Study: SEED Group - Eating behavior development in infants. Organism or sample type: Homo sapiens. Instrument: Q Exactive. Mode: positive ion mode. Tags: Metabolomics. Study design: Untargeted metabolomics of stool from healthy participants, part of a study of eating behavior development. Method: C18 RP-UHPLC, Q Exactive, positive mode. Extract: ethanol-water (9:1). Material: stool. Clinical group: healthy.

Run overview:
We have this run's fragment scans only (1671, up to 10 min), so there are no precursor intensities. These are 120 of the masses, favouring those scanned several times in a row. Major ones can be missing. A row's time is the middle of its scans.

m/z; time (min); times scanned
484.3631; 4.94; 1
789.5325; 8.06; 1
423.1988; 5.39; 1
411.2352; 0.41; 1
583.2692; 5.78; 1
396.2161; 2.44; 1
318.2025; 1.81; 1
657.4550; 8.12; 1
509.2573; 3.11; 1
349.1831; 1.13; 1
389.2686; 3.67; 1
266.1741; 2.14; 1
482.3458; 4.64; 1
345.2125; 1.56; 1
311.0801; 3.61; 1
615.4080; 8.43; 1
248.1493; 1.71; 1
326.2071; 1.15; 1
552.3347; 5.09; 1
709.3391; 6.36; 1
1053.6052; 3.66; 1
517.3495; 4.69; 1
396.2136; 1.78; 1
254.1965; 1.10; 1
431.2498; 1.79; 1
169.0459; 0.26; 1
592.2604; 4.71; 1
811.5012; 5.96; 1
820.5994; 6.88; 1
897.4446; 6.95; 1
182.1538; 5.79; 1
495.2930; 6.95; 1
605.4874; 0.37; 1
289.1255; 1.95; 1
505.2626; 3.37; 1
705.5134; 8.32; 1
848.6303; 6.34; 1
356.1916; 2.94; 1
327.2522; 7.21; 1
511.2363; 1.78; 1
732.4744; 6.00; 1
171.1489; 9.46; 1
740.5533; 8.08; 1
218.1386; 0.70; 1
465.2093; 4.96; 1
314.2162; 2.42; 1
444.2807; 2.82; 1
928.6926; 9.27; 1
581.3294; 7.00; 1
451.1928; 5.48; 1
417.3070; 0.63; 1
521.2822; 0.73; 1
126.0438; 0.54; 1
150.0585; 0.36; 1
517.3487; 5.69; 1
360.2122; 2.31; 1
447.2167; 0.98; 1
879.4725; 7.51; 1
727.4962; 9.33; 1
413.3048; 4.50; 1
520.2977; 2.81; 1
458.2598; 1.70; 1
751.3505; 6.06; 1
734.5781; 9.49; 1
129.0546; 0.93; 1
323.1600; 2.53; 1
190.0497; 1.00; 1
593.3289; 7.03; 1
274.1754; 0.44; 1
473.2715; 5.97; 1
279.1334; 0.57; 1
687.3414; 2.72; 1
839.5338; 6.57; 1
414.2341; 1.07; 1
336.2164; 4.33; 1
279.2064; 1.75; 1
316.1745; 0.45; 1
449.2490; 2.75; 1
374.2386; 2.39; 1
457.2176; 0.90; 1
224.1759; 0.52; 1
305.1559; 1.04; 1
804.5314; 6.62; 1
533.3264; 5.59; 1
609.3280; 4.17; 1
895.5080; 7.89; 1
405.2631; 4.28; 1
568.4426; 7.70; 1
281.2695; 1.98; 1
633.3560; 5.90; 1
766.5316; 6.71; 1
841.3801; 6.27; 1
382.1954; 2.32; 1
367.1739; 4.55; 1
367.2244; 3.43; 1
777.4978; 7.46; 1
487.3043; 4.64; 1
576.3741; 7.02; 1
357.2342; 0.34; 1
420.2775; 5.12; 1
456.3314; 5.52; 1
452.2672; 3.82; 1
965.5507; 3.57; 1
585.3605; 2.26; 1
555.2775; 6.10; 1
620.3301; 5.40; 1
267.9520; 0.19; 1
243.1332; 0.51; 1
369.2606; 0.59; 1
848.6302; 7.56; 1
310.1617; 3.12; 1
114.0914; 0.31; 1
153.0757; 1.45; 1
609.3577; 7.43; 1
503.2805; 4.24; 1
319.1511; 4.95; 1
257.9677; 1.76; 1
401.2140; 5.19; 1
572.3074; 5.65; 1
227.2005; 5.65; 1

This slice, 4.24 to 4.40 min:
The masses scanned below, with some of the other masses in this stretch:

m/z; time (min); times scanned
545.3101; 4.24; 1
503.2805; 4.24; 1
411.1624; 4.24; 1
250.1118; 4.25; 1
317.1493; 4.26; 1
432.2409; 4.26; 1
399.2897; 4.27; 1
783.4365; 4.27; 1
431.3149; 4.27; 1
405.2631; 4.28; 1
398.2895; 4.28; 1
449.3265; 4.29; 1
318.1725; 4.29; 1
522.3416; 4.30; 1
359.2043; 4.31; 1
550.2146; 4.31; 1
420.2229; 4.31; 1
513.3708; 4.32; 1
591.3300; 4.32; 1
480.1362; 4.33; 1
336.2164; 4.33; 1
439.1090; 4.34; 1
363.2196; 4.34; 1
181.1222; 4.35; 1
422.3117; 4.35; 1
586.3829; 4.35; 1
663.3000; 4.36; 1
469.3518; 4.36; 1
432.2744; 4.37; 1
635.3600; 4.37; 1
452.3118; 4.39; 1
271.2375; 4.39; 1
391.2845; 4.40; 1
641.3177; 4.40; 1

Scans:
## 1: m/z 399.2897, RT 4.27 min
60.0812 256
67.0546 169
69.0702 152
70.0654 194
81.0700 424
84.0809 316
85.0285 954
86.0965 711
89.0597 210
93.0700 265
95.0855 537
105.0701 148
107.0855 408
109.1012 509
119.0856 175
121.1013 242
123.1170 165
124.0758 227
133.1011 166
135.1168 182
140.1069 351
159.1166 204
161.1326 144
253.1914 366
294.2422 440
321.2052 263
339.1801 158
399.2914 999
Fragments with one fitting formula: 161.1326 C12H17+, 159.1166 C12H15+, 135.1168 C10H15+, 123.1170 C9H15+, 121.1013 C9H13+, 119.0856 C9H11+, 109.1012 C8H13+, 107.0855 C8H11+, 105.0701 C8H9+, 95.0855 C7H11+, 93.0700 C7H9+, 89.0597 C4H9O2+, 86.0965 C5H12N+, 85.0285 C4H5O2+, 84.0809 C5H10N+, 81.0700 C6H9+, 70.0654 C4H8N+, 69.0702 C5H9+, 67.0546 C5H7+, 60.0812 C3H10N+. Often a marker: 89.0597 (polyethylene glycol unit), 86.0965 (leucine or isoleucine immonium), 85.0285 (the acylcarnitine marker); isomers are possible. No confident formula. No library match.

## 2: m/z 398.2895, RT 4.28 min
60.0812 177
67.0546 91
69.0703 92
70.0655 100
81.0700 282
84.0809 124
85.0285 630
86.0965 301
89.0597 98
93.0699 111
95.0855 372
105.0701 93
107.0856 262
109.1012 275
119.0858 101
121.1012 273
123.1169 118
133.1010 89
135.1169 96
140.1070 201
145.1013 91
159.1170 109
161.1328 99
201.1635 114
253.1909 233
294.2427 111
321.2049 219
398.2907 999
Lipid: CAR 15:2;O (C22H39NO5, [M+H]+).
Peak formulas, by exact mass:
  m/z 60.0812 C3H10N+
  m/z 67.0546 C5H7+
  m/z 69.0703 C5H9+
  m/z 70.0655 C4H8N+
  m/z 81.0700 C6H9+
  m/z 84.0809 C5H10N+
  m/z 85.0285 C4H5O2+
  m/z 86.0965 C5H12N+
  m/z 93.0699 C7H9+
  m/z 95.0855 C7H11+
  m/z 105.0701 C8H9+
  m/z 107.0856 C8H11+
  m/z 109.1012 C8H13+
  m/z 119.0858 C9H11+
  m/z 121.1012 C9H13+
  m/z 123.1169 C9H15+
  m/z 135.1169 C10H15+
  m/z 140.1070 C8H14NO+
  m/z 145.1013 C11H13+
  m/z 159.1170 C12H15+
  m/z 161.1328 C12H17+
  m/z 201.1635 C15H21+
  m/z 294.2427 C18H32NO2+
  m/z 321.2049 C19H29O4+
  m/z 398.2907 precursor

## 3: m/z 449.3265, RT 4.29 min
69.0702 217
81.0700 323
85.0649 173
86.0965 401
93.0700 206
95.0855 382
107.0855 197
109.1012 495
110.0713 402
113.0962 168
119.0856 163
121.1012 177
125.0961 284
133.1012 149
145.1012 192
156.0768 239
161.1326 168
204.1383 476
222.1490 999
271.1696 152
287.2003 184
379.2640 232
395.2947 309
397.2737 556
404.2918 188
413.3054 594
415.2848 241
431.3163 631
Precursor loses H2O to 431.3163, 2 H2O to 413.3054, 3 H2O to 395.2947. Fragments with one fitting formula: 161.1326 C12H17+, 145.1012 C11H13+, 121.1012 C9H13+, 119.0856 C9H11+, 109.1012 C8H13+, 107.0855 C8H11+, 95.0855 C7H11+, 93.0700 C7H9+, 86.0965 C5H12N+, 81.0700 C6H9+, 69.0702 C5H9+. Often a marker: 86.0965 (leucine or isoleucine immonium); isomers are possible. No confident formula. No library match.

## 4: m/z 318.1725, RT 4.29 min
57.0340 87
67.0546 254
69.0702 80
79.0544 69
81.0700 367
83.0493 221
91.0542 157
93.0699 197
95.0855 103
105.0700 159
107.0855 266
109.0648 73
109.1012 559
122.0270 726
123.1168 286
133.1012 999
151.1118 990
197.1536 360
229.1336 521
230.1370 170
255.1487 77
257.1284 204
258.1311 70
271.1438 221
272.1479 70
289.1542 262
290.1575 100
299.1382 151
Likely formula C15H27NO4S ([M+H]+, ion C15H28NO4S+). Likely class: Carboxylic acids and derivatives.
Peak formulas, by exact mass:
  m/z 57.0340 C3H5O+
  m/z 67.0546 C5H7+
  m/z 69.0702 C5H9+
  m/z 79.0544 C6H7+
  m/z 81.0700 C6H9+
  m/z 83.0493 C5H7O+
  m/z 91.0542 C7H7+
  m/z 93.0699 C7H9+
  m/z 95.0855 C7H11+
  m/z 105.0700 C8H9+
  m/z 107.0855 C8H11+
  m/z 109.0648 C7H9O+
  m/z 109.1012 C8H13+
  m/z 122.0270 C3H8NO2S+
  m/z 123.1168 C9H15+
  m/z 151.1118 C10H15O+
  m/z 197.1536 C12H21O2+

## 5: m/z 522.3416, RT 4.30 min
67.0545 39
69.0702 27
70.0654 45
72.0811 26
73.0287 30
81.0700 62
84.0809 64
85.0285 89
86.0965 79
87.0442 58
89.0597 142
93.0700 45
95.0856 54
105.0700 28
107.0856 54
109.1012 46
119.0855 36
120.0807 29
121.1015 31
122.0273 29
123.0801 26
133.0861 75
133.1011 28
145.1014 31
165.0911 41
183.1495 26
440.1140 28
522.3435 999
Likely formula C29H47NO7 ([M+H]+, ion C29H48NO7+). This scan alone may not settle the call.
Peak formulas, by exact mass:
  m/z 67.0545 C5H7+
  m/z 69.0702 C5H9+
  m/z 70.0654 C4H8N+
  m/z 72.0811 C4H10N+
  m/z 73.0287 C3H5O2+
  m/z 81.0700 C6H9+
  m/z 84.0809 C5H10N+
  m/z 85.0285 C4H5O2+
  m/z 86.0965 C5H12N+
  m/z 87.0442 C4H7O2+
  m/z 93.0700 C7H9+
  m/z 95.0856 C7H11+
  m/z 105.0700 C8H9+
  m/z 107.0856 C8H11+
  m/z 109.1012 C8H13+
  m/z 119.0855 C9H11+
  m/z 120.0807 C8H10N+
  m/z 121.1015 C9H13+
  m/z 123.0801 C8H11O+
  m/z 145.1014 C11H13+
  m/z 165.0911 C10H13O2+
  m/z 522.3435 precursor

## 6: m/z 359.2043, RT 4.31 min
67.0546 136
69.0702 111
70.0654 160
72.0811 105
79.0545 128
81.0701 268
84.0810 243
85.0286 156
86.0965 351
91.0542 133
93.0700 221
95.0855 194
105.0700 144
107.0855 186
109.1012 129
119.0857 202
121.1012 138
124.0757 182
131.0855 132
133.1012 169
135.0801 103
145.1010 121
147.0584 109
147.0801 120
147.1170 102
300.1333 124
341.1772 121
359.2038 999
Fragments with one fitting formula: 147.1170 C11H15+, 145.1010 C11H13+, 131.0855 C10H11+, 121.1012 C9H13+, 119.0857 C9H11+, 109.1012 C8H13+, 107.0855 C8H11+, 105.0700 C8H9+, 95.0855 C7H11+, 93.0700 C7H9+, 91.0542 C7H7+, 86.0965 C5H12N+, 85.0286 C4H5O2+, 84.0810 C5H10N+, 81.0701 C6H9+, 79.0545 C6H7+, 72.0811 C4H10N+, 70.0654 C4H8N+, 69.0702 C5H9+, 67.0546 C5H7+. Often a marker: 91.0542 (benzyl or tropylium), 86.0965 (leucine or isoleucine immonium), 84.0810 (lysine or pipecolate immonium); isomers are possible. No confident formula. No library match.

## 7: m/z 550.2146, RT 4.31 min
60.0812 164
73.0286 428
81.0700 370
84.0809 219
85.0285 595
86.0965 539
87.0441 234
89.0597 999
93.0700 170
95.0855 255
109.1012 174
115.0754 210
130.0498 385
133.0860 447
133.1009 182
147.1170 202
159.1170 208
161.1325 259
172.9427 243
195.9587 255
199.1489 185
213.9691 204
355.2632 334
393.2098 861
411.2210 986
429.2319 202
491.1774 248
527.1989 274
Fragments with one fitting formula: 161.1325 C12H17+, 159.1170 C12H15+, 147.1170 C11H15+, 130.0498 C5H8NO3+, 109.1012 C8H13+, 95.0855 C7H11+, 93.0700 C7H9+, 89.0597 C4H9O2+, 87.0441 C4H7O2+, 86.0965 C5H12N+, 85.0285 C4H5O2+, 84.0809 C5H10N+, 81.0700 C6H9+, 73.0286 C3H5O2+, 60.0812 C3H10N+. Often a marker: 89.0597 (polyethylene glycol unit), 86.0965 (leucine or isoleucine immonium), 85.0285 (the acylcarnitine marker); isomers are possible. No confident formula. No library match.

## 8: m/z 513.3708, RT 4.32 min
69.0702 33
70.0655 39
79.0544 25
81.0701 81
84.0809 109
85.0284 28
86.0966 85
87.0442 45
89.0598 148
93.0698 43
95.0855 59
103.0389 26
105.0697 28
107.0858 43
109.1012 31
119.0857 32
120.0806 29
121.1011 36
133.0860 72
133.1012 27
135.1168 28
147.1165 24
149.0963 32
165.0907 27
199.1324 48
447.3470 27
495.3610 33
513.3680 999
Precursor loses H2O to 495.3610. Fragments with one fitting formula: 149.0963 C10H13O+, 147.1165 C11H15+, 135.1168 C10H15+, 121.1011 C9H13+, 120.0806 C8H10N+, 119.0857 C9H11+, 109.1012 C8H13+, 107.0858 C8H11+, 105.0697 C8H9+, 103.0389 C4H7O3+, 95.0855 C7H11+, 93.0698 C7H9+, 89.0598 C4H9O2+, 87.0442 C4H7O2+, 86.0966 C5H12N+, 85.0284 C4H5O2+, 84.0809 C5H10N+, 81.0701 C6H9+, 79.0544 C6H7+, 70.0655 C4H8N+, 69.0702 C5H9+. Often a marker: 120.0806 (phenylalanine immonium), 89.0598 (polyethylene glycol unit), 86.0966 (leucine or isoleucine immonium); isomers are possible. No confident formula. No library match.

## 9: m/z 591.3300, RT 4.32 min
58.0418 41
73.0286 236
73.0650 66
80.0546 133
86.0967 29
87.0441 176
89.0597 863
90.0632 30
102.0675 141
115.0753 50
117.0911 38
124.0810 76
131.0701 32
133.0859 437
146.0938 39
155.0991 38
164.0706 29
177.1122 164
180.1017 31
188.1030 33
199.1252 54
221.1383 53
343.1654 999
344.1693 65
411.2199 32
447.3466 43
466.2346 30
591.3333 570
Fragments with one fitting formula: 89.0597 C4H9O2+, 87.0441 C4H7O2+, 73.0650 C4H9O+, 73.0286 C3H5O2+. Often a marker: 89.0597 (polyethylene glycol unit); isomers are possible. Candidate ion formulas, none certain: C29H52O10P+, score 0.11. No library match.

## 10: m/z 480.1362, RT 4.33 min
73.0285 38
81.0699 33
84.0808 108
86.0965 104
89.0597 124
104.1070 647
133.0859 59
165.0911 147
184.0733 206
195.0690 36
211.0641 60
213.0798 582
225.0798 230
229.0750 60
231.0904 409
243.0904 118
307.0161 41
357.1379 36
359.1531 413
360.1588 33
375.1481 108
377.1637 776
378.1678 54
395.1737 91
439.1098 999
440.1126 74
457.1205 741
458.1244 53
Fragments with one fitting formula: 104.1070 C5H14NO+, 89.0597 C4H9O2+, 86.0965 C5H12N+, 84.0808 C5H10N+. Often a marker: 104.1070 (choline); isomers are possible. No confident formula. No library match.

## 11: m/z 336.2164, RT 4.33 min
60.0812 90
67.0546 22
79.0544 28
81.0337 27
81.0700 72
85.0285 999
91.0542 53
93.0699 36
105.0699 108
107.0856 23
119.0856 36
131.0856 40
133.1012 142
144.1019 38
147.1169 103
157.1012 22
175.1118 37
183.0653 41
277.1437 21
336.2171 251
The ion is C19H30NO4+. Likely class: Fatty Acyls.
Peak formulas, by exact mass:
  m/z 60.0812 C3H10N+
  m/z 81.0700 C6H9+
  m/z 85.0285 C4H5O2+
  m/z 91.0542 C7H7+
  m/z 105.0699 C8H9+
  m/z 131.0856 C10H11+
  m/z 147.1169 C11H15+
  m/z 183.0653 C9H11O4+
  m/z 336.2171 precursor

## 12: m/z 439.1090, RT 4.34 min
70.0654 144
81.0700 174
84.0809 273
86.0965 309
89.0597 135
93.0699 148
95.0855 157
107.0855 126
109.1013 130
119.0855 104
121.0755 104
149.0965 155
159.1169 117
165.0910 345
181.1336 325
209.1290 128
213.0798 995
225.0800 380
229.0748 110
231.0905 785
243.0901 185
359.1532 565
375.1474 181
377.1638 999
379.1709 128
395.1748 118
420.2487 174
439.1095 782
Precursor loses SO3 to 359.1532. Fragments with one fitting formula: 159.1169 C12H15+, 149.0965 C10H13O+, 121.0755 C7H9N2+, 119.0855 C9H11+, 109.1013 C8H13+, 107.0855 C8H11+, 95.0855 C7H11+, 93.0699 C7H9+, 89.0597 C4H9O2+, 86.0965 C5H12N+, 84.0809 C5H10N+, 81.0700 C6H9+, 70.0654 C4H8N+. Often a marker: 86.0965 (leucine or isoleucine immonium), 84.0809 (lysine or pipecolate immonium); isomers are possible. No confident formula. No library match.

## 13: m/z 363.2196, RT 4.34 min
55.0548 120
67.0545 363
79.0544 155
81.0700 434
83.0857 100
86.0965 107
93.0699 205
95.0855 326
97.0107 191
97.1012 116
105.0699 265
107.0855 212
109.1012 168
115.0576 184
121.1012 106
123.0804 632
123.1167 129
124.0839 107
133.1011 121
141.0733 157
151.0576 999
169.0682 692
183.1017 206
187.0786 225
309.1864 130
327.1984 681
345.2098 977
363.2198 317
Precursor loses H2O to 345.2098, 2 H2O to 327.1984. Fragments with one fitting formula: 123.1167 C9H15+, 121.1012 C9H13+, 109.1012 C8H13+, 107.0855 C8H11+, 105.0699 C8H9+, 97.1012 C7H13+, 95.0855 C7H11+, 93.0699 C7H9+, 86.0965 C5H12N+, 83.0857 C6H11+, 81.0700 C6H9+, 79.0544 C6H7+, 67.0545 C5H7+, 55.0548 C4H7+. No confident formula. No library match.

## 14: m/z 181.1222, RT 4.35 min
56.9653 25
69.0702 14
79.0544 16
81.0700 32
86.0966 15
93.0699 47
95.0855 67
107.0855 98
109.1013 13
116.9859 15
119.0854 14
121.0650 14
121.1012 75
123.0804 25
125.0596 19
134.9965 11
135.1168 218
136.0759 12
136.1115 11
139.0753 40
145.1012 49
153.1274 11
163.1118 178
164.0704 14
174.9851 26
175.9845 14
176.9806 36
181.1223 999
Likely Dihydroactinidiolide, CC1(C)CCCC2(C)OC(=O)C=C12 (C11H16O2, [M+H]+). Likely class: Benzofurans.
Peak formulas, by exact mass:
  m/z 69.0702 C5H9+
  m/z 79.0544 C6H7+
  m/z 81.0700 C6H9+
  m/z 93.0699 C7H9+ (C4H8O2 lost)
  m/z 95.0855 C7H11+ (C4H6O2 lost)
  m/z 107.0855 C8H11+ (C3H6O2 lost)
  m/z 109.1013 C8H13+ (C3H4O2 lost)
  m/z 119.0854 C9H11+ (C2H6O2 lost)
  m/z 121.0650 C8H9O+ (C3H8O lost)
  m/z 121.1012 C9H13+ (C2H4O2 lost)
  m/z 123.0804 C8H11O+ (C3H6O lost)
  m/z 125.0596 C7H9O2+ (C4H8 lost)
  m/z 135.1168 C10H15+ (CH2O2 lost)
  m/z 139.0753 C8H11O2+ (C3H6 lost)
  m/z 145.1012 C11H13+ (2 H2O lost)
  m/z 153.1274 C10H17O+ (CO lost)
  m/z 163.1118 C11H15O+ (H2O lost)
  m/z 181.1223 precursor
Chance of each structure for C11H16O2 [M+H]+:
  Dihydroactinidiolide, CC1(C)CCCC2(C)OC(=O)C=C12, p=0.82
  something else, p=0.18

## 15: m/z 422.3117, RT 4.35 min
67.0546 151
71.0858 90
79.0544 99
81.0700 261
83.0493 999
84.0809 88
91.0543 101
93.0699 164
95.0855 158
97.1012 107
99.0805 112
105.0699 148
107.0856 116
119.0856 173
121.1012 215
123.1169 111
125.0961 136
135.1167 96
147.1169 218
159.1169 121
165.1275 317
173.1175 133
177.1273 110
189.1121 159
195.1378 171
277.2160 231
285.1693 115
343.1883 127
Probably MG 18:1;O3, C21H40O7, as [M+NH4]+. This scan alone may not settle the call.
Peak formulas, by exact mass:
  m/z 67.0546 C5H7+
  m/z 71.0858 C5H11+
  m/z 79.0544 C6H7+
  m/z 81.0700 C6H9+
  m/z 83.0493 C5H7O+
  m/z 91.0543 C7H7+
  m/z 93.0699 C7H9+
  m/z 95.0855 C7H11+
  m/z 97.1012 C7H13+
  m/z 99.0805 C6H11O+
  m/z 105.0699 C8H9+
  m/z 107.0856 C8H11+
  m/z 119.0856 C9H11+
  m/z 121.1012 C9H13+
  m/z 123.1169 C9H15+
  m/z 125.0961 C8H13O+
  m/z 135.1167 C10H15+
  m/z 147.1169 C11H15+
  m/z 159.1169 C12H15+
  m/z 165.1275 C11H17O+
  m/z 173.1175 C9H17O3+
  m/z 177.1273 C12H17O+
  m/z 189.1121 C9H17O4+
  m/z 195.1378 C12H19O2+
  m/z 277.2160 C18H29O2+

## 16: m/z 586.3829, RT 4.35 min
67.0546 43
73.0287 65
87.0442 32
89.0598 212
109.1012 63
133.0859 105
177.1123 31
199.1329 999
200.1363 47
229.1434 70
Likely formula C27H52O12 ([M+NH4]+, ion C27H56NO12+).
Peak formulas, by exact mass:
  m/z 67.0546 C5H7+
  m/z 73.0287 C3H5O2+
  m/z 89.0598 C4H9O2+
  m/z 109.1012 C8H13+
  m/z 199.1329 C11H19O3+
  m/z 229.1434 C12H21O4+

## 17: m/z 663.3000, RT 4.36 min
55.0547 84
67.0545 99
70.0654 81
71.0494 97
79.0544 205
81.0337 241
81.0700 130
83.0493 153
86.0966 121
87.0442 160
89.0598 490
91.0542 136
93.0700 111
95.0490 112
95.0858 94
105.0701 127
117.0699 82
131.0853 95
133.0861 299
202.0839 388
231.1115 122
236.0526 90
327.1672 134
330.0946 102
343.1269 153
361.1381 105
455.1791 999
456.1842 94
Fragments with one fitting formula: 131.0853 C10H11+, 117.0699 C9H9+, 105.0701 C8H9+, 95.0858 C7H11+, 93.0700 C7H9+, 91.0542 C7H7+, 89.0598 C4H9O2+, 87.0442 C4H7O2+, 86.0966 C5H12N+, 81.0700 C6H9+, 81.0337 C5H5O+, 79.0544 C6H7+, 71.0494 C4H7O+, 70.0654 C4H8N+, 67.0545 C5H7+, 55.0547 C4H7+. Often a marker: 89.0598 (polyethylene glycol unit); isomers are possible. No confident formula. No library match.

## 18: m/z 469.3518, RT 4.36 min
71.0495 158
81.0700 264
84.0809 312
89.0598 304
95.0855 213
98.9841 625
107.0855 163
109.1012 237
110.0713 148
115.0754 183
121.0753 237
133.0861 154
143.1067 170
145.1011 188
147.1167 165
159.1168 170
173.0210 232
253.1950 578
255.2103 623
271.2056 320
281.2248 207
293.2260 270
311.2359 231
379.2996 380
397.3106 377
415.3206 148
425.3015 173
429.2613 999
Precursor loses 3 H2O to 415.3206. Fragments with one fitting formula: 159.1168 C12H15+, 147.1167 C11H15+, 145.1011 C11H13+, 121.0753 C7H9N2+, 109.1012 C8H13+, 107.0855 C8H11+, 95.0855 C7H11+, 89.0598 C4H9O2+, 84.0809 C5H10N+, 81.0700 C6H9+, 71.0495 C4H7O+. Often a marker: 89.0598 (polyethylene glycol unit), 84.0809 (lysine or pipecolate immonium); isomers are possible. No confident formula. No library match.

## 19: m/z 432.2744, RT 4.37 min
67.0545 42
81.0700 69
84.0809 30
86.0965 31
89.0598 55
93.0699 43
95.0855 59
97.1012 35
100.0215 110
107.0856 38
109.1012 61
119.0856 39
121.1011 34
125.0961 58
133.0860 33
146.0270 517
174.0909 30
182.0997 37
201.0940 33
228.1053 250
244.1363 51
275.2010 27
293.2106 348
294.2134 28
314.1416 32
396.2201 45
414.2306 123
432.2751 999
Fragments with one fitting formula: 121.1011 C9H13+, 119.0856 C9H11+, 109.1012 C8H13+, 107.0856 C8H11+, 97.1012 C7H13+, 95.0855 C7H11+, 93.0699 C7H9+, 89.0598 C4H9O2+, 86.0965 C5H12N+, 84.0809 C5H10N+, 81.0700 C6H9+, 67.0545 C5H7+. No confident formula. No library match.

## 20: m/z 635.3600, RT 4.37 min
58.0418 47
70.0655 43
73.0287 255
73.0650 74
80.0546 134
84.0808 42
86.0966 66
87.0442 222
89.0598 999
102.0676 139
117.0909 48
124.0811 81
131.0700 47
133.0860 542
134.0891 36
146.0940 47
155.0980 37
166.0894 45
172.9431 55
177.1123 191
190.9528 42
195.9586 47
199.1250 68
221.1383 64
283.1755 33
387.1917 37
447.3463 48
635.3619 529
Fragments with one fitting formula: 89.0598 C4H9O2+, 87.0442 C4H7O2+, 86.0966 C5H12N+, 73.0650 C4H9O+, 73.0287 C3H5O2+. Often a marker: 89.0598 (polyethylene glycol unit); isomers are possible. No confident formula. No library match.

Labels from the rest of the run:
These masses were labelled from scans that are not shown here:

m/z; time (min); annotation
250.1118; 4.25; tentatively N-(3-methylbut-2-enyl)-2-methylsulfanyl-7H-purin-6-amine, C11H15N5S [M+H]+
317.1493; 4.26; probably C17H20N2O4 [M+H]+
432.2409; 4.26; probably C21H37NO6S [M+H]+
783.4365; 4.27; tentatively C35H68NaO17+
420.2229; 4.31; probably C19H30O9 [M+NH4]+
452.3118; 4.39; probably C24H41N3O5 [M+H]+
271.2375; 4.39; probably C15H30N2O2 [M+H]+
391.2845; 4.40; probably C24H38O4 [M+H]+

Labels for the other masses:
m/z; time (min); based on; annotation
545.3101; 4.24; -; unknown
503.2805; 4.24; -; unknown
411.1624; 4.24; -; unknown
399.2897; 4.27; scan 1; unknown
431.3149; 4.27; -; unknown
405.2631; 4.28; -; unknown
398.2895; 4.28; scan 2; CAR 15:2;O, C22H39NO5 [M+H]+
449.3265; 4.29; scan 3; unknown
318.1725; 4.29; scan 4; probably C15H27NO4S [M+H]+
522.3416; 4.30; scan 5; probably C29H47NO7 [M+H]+
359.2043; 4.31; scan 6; unknown
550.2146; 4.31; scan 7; unknown
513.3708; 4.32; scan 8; unknown
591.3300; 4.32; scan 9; unknown
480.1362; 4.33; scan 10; unknown
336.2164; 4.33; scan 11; C19H30NO4+
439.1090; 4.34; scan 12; unknown
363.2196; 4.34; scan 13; unknown
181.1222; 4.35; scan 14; likely Dihydroactinidiolide, C11H16O2 [M+H]+
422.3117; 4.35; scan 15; likely MG 18:1;O3, C21H40O7 [M+NH4]+
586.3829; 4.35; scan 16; probably C27H52O12 [M+NH4]+
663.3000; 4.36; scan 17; unknown
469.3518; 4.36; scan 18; unknown
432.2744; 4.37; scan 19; unknown
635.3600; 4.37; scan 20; unknown
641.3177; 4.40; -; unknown